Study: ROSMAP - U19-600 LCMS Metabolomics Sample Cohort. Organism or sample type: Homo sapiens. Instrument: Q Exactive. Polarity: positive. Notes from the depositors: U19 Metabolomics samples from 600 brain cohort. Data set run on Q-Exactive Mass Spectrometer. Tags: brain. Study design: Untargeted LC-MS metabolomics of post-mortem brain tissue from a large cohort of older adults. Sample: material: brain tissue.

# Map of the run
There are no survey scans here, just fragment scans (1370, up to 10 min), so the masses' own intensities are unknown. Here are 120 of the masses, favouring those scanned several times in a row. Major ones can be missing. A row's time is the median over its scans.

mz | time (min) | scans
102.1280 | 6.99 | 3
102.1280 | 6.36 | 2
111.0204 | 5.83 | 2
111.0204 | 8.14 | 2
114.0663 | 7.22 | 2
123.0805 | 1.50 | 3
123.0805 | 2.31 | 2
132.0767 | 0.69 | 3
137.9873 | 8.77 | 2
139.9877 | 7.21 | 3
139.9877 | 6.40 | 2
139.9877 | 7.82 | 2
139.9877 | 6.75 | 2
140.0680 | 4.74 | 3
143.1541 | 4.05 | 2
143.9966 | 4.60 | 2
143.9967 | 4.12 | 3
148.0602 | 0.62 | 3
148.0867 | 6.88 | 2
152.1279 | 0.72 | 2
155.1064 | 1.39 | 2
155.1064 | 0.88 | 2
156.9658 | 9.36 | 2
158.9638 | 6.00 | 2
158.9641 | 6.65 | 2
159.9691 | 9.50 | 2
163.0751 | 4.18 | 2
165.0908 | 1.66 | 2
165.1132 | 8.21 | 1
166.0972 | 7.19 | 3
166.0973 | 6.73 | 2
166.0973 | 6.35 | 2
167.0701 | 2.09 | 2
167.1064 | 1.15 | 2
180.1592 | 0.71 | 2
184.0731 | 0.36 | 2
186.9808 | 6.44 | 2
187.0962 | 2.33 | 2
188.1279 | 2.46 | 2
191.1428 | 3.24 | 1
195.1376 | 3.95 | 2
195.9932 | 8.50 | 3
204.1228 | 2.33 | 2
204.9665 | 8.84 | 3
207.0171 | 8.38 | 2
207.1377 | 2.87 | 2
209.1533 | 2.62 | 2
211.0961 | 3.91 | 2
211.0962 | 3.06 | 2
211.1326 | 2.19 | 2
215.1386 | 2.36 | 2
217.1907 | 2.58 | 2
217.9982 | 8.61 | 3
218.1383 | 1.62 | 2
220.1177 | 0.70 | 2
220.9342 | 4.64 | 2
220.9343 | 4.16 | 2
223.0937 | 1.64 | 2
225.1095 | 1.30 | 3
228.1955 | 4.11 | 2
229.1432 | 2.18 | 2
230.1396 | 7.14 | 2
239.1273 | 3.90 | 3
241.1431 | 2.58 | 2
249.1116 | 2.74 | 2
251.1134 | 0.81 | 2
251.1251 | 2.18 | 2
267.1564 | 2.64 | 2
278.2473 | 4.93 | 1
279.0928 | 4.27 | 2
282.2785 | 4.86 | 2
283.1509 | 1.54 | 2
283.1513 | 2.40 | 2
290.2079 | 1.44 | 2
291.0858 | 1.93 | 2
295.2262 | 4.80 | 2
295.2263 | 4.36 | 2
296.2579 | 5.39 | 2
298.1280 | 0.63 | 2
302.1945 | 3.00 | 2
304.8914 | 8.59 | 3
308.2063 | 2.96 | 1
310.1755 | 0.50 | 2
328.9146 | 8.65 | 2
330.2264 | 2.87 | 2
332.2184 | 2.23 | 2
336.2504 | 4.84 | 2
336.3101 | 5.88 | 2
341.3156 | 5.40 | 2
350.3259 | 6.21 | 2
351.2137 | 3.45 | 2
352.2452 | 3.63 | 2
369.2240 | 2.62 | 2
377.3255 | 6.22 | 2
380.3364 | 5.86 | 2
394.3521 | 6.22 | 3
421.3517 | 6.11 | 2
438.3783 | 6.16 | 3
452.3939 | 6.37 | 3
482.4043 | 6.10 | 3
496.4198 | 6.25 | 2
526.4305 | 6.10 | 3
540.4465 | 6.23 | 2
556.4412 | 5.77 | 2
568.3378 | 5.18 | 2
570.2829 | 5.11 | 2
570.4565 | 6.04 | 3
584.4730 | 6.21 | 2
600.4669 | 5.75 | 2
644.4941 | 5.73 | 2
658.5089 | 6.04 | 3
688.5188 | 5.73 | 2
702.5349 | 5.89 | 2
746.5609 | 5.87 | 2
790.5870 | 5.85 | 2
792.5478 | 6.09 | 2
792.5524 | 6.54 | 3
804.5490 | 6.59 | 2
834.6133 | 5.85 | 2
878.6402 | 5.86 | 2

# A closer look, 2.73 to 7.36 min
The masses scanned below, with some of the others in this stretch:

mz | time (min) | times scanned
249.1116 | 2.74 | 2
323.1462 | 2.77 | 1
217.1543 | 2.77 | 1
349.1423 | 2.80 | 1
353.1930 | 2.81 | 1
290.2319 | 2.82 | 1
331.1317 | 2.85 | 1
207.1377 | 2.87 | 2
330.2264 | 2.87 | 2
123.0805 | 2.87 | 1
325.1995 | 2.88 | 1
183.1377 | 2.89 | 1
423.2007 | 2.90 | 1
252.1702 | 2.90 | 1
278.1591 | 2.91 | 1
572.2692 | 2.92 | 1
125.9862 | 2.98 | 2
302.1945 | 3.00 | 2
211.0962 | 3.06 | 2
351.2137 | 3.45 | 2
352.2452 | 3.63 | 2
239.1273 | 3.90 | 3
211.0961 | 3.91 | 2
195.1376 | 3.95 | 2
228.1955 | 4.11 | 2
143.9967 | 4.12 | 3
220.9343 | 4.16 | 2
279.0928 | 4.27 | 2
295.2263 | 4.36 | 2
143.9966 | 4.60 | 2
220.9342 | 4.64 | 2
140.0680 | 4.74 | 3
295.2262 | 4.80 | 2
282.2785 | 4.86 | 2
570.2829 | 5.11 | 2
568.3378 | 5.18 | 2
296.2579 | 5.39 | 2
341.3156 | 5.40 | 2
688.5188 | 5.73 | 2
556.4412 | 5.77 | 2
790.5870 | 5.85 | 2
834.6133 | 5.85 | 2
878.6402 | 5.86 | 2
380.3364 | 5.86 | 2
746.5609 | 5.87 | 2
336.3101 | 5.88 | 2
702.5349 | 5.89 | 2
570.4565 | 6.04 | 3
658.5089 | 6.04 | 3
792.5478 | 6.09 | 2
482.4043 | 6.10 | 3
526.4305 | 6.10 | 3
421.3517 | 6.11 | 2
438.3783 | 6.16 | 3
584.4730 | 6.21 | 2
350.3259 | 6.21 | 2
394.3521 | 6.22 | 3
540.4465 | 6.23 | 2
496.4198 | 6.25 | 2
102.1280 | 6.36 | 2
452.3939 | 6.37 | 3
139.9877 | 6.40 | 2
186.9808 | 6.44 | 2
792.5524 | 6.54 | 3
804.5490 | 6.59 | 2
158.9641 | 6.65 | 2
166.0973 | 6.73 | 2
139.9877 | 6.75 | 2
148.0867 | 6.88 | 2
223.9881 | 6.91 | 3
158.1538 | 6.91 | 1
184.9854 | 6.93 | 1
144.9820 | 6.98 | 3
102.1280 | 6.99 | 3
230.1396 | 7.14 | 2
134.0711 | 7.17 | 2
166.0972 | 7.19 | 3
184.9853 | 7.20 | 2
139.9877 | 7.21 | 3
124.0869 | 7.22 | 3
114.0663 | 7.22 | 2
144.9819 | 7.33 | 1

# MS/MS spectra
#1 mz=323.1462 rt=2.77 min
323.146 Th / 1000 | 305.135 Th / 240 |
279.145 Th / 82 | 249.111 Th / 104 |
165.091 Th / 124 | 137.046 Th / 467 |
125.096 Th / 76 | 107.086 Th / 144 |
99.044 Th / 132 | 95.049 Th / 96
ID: Ion formula probably C15H24NaO6+. This scan alone may not settle the call.
Peaks:
95.049 = C6H7O+
99.044 = C5H7O2+
107.086 = C8H11+
125.096 = C8H13O+
165.091 = C10H13O2+
249.111 = C14H17O4+
305.135 = C15H22NaO5+ (loss of H2O)
323.146 = C15H24NaO6+ (precursor)

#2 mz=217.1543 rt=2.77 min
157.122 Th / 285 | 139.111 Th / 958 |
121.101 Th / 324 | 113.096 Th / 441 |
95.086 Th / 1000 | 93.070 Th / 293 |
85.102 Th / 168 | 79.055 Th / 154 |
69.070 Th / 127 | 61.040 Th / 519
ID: Likely formula C10H20N2O3 ([M+H]+, ion C10H21N2O3+). This scan alone may not settle the call.
Peaks:
69.070 = C5H9+
79.055 = C6H7+
85.102 = C6H13+
93.070 = C7H9+
95.086 = C7H11+
113.096 = C7H13O+
121.101 = C9H13+
139.111 = C9H15O+ (loss of CH6N2O2)
157.122 = C9H17O2+ (loss of CH4N2O)

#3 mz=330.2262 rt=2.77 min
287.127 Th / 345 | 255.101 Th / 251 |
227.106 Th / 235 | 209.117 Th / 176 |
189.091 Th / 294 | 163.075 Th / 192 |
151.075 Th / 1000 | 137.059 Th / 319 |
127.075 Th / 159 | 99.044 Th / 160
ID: Ion formula probably C17H32NO5+.
Peaks:
99.044 = C5H7O2+
127.075 = C7H11O2+
137.059 = C8H9O2+
151.075 = C9H11O2+
163.075 = C10H11O2+

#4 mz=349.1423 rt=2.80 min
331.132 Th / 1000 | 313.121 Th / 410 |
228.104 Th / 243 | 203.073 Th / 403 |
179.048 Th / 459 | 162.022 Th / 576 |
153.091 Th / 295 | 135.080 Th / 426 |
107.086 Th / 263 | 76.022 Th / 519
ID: Likely formula C14H24N2O6S ([M+H]+, ion C14H25N2O6S+).
Chance of each structure for C14H24N2O6S [M+H]+:
CCCCCC(=O)C(CC(=O)O)SCC(N)C(=O)NCC(=O)O (in silico): 0.10
none of these: 0.90
Peaks:
76.022 = C2H6NS+
107.086 = C8H11+
135.080 = C9H11O+
153.091 = C9H13O2+
162.022 = C5H8NO3S+
179.048 = C5H11N2O3S+
203.073 = C9H15O3S+
228.104 = C11H18NO2S+
313.121 = C14H21N2O4S+ (loss of 2 H2O)
331.132 = C14H23N2O5S+ (loss of H2O)

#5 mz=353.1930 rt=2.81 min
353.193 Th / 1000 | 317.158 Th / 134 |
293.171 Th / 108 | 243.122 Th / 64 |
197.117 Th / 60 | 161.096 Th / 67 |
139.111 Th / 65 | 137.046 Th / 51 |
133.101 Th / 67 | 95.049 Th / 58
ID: Ion formula probably C17H30NaO6+. This scan alone may not settle the call.
Peaks:
95.049 = C6H7O+
133.101 = C10H13+
139.111 = C9H15O+
161.096 = C11H13O+
197.117 = C11H17O3+
243.122 = C12H19O5+
293.171 = C15H26NaO4+ (loss of C2H4O2)
353.193 = C17H30NaO6+ (precursor)

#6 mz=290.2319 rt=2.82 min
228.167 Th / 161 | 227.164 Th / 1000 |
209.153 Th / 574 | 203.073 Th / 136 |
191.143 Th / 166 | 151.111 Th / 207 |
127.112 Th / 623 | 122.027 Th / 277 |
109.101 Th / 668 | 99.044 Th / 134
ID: Likely formula C15H28O4 ([M+NH4]+, ion C15H32NO4+).
Peaks:
99.044 = C5H7O2+
109.101 = C8H13+
127.112 = C8H15O+
151.111 = C10H15O+
191.143 = C13H19O+
209.153 = C13H21O2+
227.164 = C13H23O3+

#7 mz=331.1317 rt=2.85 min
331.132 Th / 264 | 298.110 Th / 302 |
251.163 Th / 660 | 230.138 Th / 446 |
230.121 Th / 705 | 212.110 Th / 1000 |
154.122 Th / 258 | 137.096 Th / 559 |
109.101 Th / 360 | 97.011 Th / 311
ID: Ion formula probably C14H23N2O5S+. This ion alone may not settle the call.
Peaks:
97.011 = C5H5S+
109.101 = C8H13+
137.096 = C9H13O+
154.122 = C9H16NO+
212.110 = C11H18NOS+
230.121 = C11H20NO2S+
230.138 = C11H20NO4+
331.132 = C14H23N2O5S+ (precursor)

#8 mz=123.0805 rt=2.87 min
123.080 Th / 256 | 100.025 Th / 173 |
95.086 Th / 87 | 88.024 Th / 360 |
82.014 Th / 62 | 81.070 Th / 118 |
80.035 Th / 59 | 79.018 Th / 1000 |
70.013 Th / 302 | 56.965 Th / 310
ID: Likely formula C8H10O ([M+H]+, ion C8H11O+).

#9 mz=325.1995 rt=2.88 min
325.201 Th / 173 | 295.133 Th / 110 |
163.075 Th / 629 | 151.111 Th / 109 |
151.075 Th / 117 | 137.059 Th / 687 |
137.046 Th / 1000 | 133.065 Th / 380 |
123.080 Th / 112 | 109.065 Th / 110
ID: Likely formula C18H28O5 ([M+H]+, ion C18H29O5+). This scan alone may not settle the call.
Peaks:
109.065 = C7H9O+
123.080 = C8H11O+
133.065 = C9H9O+
137.059 = C8H9O2+
151.075 = C9H11O2+
151.111 = C10H15O+
163.075 = C10H11O2+
325.201 = C18H29O5+ (precursor)

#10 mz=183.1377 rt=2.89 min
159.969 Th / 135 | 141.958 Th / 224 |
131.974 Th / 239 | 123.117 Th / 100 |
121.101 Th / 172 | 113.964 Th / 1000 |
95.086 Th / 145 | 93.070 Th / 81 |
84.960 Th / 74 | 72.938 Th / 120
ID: Likely formula C11H18O2 ([M+H]+, ion C11H19O2+). Much of the strong signal is not assigned to this ion.

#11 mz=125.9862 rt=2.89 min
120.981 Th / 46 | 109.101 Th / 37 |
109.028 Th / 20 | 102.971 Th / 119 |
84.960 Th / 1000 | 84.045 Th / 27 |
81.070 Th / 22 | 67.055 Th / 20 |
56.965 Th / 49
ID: Likely calcium adduct ion: CaC3H4NO2+.

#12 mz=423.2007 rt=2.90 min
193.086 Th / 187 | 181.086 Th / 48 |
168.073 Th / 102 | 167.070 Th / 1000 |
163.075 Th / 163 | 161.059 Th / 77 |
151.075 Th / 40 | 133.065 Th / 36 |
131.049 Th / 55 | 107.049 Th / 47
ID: Tentatively 5,5'-Dimethoxysecoisolariciresinol, COc1cc(CC(CO)C(CO)Cc2cc(OC)c(O)c(OC)c2)cc(OC)c1O (C22H30O8, [M+H]+).
Chance of each structure for C22H30O8 [M+H]+:
5,5'-Dimethoxysecoisolariciresinol, COc1cc(CC(CO)C(CO)Cc2cc(OC)c(O)c(OC)c2)cc(OC)c1O: 0.56
COc1cc(CC(O)C(O)CC(O)CCc2cc(OC)c(O)c(OC)c2)ccc1O: 0.04
none of these: 0.40
Peaks:
107.049 = C7H7O+
131.049 = C9H7O+
151.075 = C9H11O2+
161.059 = C10H9O2+
163.075 = C10H11O2+
167.070 = C9H11O3+
181.086 = C10H13O3+
193.086 = C11H13O3+

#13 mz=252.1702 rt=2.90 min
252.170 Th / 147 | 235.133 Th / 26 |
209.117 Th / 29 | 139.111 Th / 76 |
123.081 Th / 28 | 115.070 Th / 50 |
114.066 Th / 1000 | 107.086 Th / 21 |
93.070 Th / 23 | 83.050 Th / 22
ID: Ion formula probably C13H22N3O2+. This ion alone may not settle the call.
Peaks:
114.066 = C4H8N3O+
139.111 = C9H15O+
252.170 = C13H22N3O2+ (precursor)

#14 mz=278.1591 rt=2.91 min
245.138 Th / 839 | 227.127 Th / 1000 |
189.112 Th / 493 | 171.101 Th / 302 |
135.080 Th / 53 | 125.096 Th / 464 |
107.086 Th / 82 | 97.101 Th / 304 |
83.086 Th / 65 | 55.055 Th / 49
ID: Likely formula C12H20O6 ([M+NH4]+, ion C12H24NO6+).

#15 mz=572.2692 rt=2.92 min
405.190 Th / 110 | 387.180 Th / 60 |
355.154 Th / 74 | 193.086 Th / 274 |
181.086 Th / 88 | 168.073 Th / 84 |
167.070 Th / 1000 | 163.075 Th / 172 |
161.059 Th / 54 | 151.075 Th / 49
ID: Tentatively Ssioriside, COc1cc(CC(CO)C(COC2OCC(O)C(O)C2O)Cc2cc(OC)c(O)c(OC)c2)cc(OC)c1O or a related isomer (C27H38O12, [M+NH4]+). Likely class: Lignan glycosides.
Peaks:
151.075 = C9H11O2+
161.059 = C10H9O2+
163.075 = C10H11O2+
167.070 = C9H11O3+
181.086 = C10H13O3+
193.086 = C11H13O3+
405.190 = C22H29O7+

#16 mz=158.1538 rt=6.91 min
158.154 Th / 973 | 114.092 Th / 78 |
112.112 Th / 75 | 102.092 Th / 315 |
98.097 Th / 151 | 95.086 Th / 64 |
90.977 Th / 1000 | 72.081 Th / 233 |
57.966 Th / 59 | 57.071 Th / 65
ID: Likely formula C9H19NO ([M+H]+, ion C9H20NO+).

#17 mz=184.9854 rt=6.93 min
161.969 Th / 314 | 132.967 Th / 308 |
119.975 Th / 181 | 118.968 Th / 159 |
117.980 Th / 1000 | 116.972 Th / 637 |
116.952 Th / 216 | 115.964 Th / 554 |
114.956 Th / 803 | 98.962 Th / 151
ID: Likely inorganic or metal-containing ion. This scan alone may not settle the call.

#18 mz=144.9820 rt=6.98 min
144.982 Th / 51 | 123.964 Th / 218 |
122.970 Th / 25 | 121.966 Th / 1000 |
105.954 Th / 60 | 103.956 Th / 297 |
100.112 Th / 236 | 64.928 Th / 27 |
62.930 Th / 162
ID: Likely inorganic or metal-containing ion.

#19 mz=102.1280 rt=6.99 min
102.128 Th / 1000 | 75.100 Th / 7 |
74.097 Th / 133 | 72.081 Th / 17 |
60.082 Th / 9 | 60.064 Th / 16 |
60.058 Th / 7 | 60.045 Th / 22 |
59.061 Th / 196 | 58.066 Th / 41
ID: Ion formula C6H16N+; adduct and structure open.

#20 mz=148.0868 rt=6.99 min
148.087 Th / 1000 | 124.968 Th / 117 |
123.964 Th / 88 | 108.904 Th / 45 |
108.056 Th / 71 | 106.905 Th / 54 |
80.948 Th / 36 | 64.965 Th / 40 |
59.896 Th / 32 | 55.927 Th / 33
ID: Ion formula probably C8H10N3+. This scan alone may not settle the call.

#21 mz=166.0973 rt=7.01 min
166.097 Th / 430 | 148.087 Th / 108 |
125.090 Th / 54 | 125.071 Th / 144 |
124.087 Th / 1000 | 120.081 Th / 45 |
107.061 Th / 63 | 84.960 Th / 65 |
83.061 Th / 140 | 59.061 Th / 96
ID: Likely formula C8H11N3O ([M+H]+, ion C8H12N3O+).
Chance of each structure for C8H11N3O [M+H]+:
N-(2,5-dimethylpyrimidin-4-yl)acetamide, CC(=O)Nc1nc(C)ncc1C (in silico): 0.09
CC(=O)Nc1cnc(C)nc1C (in silico): 0.04
CC(=O)Nc1nc(C)cnc1C (in silico): 0.04
none of these: 0.83
Peaks:
59.061 = C2H7N2+
83.061 = C4H7N2+ (loss of C4H5NO)
107.061 = C6H7N2+ (loss of C2H5NO)
124.087 = C6H10N3+ (loss of C2H2O)
125.071 = C6H9N2O+ (loss of C2H3N)
148.087 = C8H10N3+ (loss of H2O)
166.097 = C8H12N3O+ (precursor)

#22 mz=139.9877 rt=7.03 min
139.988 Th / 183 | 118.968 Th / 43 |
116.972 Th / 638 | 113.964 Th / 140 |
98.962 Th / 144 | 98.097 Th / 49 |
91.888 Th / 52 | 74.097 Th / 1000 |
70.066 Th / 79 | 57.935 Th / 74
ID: Likely inorganic or metal-containing ion.

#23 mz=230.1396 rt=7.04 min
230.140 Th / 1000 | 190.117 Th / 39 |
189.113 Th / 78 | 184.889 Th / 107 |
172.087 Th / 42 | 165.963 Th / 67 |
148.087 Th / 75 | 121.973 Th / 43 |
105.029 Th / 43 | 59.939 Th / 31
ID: Ion formula C12H16N5+; adduct and structure open. This scan alone may not settle the call.

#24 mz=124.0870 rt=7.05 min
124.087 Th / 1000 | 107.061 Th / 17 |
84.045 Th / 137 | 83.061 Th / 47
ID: Ion formula C6H10N3+; adduct and structure open.

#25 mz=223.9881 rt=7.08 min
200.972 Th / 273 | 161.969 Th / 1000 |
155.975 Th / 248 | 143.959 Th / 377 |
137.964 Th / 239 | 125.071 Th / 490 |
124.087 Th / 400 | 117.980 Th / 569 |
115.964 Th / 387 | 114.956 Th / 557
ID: Likely inorganic or metal-containing ion.

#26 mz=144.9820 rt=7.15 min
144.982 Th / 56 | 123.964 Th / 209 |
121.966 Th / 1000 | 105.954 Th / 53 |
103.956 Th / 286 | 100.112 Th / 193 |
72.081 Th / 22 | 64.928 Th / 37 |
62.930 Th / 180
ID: Likely inorganic or metal-containing ion.

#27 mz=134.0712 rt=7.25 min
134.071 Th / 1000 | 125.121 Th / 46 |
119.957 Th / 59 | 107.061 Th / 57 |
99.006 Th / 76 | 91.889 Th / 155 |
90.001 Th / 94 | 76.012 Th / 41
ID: Ion formula probably C7H8N3+. This scan alone may not settle the call.

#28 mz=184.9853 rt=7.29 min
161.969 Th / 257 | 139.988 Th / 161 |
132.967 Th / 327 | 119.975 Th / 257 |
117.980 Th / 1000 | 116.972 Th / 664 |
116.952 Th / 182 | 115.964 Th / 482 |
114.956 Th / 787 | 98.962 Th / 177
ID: Likely inorganic or metal-containing ion.

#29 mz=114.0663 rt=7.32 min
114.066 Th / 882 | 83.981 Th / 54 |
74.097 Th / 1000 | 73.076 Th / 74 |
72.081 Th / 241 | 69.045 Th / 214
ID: Mass differences fit CH3NO to 69.045.

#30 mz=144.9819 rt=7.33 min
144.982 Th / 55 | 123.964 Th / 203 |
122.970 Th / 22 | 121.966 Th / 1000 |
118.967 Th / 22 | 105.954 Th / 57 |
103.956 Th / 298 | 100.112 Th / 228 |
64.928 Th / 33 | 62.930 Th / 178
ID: Likely inorganic or metal-containing ion.

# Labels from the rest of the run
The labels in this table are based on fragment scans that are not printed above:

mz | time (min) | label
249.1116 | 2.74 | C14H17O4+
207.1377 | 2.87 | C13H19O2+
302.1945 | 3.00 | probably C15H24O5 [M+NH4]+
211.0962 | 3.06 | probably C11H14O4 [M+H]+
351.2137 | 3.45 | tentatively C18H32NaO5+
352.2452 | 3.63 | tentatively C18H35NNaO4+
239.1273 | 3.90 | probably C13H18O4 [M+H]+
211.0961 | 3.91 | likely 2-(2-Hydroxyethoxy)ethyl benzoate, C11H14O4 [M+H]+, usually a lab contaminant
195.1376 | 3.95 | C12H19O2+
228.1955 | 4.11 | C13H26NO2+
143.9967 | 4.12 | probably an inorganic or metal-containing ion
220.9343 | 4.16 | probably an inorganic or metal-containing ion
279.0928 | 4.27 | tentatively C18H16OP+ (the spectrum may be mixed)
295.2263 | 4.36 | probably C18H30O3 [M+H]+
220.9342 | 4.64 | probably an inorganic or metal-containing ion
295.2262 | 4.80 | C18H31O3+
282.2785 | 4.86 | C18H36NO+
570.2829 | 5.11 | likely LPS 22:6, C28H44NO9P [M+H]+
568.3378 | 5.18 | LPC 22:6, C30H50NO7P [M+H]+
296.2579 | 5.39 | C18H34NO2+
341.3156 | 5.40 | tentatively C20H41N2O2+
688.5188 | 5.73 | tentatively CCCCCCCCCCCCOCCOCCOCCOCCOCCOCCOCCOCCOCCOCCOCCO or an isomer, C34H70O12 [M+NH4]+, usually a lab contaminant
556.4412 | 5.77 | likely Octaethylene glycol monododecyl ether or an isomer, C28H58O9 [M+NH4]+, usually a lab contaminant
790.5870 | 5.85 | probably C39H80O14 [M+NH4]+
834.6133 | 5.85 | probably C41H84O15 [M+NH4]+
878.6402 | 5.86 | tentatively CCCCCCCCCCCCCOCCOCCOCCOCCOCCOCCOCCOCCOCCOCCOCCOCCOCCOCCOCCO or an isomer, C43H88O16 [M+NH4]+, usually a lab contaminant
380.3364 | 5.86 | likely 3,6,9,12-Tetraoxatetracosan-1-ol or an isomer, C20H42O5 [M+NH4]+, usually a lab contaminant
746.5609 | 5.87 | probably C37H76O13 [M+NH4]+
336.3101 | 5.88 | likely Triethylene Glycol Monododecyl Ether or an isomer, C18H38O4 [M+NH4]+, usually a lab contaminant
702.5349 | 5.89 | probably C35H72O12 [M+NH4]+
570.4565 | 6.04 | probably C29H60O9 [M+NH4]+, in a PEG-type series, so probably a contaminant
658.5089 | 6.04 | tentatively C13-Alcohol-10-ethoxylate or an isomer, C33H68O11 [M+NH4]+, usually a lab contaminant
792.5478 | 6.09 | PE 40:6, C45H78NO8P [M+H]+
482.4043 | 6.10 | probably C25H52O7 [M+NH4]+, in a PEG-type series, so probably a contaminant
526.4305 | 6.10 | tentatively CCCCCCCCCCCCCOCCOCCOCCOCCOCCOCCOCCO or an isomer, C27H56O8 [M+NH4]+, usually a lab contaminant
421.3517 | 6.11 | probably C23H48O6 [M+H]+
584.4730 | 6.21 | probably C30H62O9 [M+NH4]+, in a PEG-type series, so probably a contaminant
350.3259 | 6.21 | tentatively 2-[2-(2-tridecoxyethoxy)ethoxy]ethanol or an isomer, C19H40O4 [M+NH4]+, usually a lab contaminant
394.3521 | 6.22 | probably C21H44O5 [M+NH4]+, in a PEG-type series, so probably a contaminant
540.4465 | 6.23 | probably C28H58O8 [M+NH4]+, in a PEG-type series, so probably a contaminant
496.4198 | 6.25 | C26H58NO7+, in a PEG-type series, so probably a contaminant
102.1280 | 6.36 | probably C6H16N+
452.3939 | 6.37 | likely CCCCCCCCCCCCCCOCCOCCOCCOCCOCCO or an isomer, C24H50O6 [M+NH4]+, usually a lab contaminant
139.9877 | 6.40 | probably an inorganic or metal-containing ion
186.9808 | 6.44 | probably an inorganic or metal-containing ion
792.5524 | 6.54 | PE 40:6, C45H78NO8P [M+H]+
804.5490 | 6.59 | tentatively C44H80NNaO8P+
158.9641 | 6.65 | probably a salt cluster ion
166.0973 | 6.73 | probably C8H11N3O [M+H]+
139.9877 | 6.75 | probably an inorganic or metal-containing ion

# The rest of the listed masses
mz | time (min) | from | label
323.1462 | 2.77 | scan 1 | tentatively C15H24NaO6+
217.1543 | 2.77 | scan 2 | probably C10H20N2O3 [M+H]+
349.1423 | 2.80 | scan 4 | probably C14H24N2O6S [M+H]+
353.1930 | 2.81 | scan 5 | tentatively C17H30NaO6+
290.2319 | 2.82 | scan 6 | probably C15H28O4 [M+NH4]+
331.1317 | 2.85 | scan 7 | tentatively C14H23N2O5S+
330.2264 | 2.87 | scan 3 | tentatively C17H32NO5+
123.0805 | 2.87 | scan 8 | probably C8H10O [M+H]+
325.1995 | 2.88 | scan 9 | probably C18H28O5 [M+H]+
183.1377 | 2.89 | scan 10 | probably C11H18O2 [M+H]+ (the spectrum may be mixed)
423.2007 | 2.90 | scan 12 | tentatively 5,5'-Dimethoxysecoisolariciresinol, C22H30O8 [M+H]+
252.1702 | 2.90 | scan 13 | tentatively C13H22N3O2+
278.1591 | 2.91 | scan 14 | probably C12H20O6 [M+NH4]+
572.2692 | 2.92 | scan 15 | tentatively Ssioriside or an isomer, C27H38O12 [M+NH4]+
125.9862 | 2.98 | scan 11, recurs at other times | probably a calcium adduct ion (perhaps background, or a peak's tail)
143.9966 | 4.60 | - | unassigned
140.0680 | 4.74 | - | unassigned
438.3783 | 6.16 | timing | probably [M+NH4]+ of the molecule that gives 421.3517 (C23H48O6)
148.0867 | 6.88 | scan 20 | tentatively C8H10N3+
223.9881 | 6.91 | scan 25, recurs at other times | probably an inorganic or metal-containing ion (perhaps background, or a peak's tail)
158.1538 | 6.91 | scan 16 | probably C9H19NO [M+H]+
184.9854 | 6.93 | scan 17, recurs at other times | probably an inorganic or metal-containing ion (perhaps background, or a peak's tail)
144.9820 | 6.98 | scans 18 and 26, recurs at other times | probably an inorganic or metal-containing ion (perhaps background, or a peak's tail)
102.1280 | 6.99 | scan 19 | probably C6H16N+
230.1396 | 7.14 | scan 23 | probably C12H16N5+
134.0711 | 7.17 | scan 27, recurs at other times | tentatively C7H8N3+ (perhaps background, or a peak's tail)
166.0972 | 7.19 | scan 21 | probably C8H11N3O [M+H]+
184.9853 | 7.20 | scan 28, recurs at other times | probably an inorganic or metal-containing ion (perhaps background, or a peak's tail)
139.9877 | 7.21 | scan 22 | probably an inorganic or metal-containing ion
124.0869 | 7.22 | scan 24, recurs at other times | probably C6H10N3+ (perhaps background, or a peak's tail)
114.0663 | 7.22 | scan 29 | unassigned
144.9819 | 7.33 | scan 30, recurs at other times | probably an inorganic or metal-containing ion (perhaps background, or a peak's tail)

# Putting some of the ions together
- At 6.11 min, 2 masses probably come from one molecule, C23H48O6: 421.3517 [M+H]+ and 438.3783 [M+NH4]+.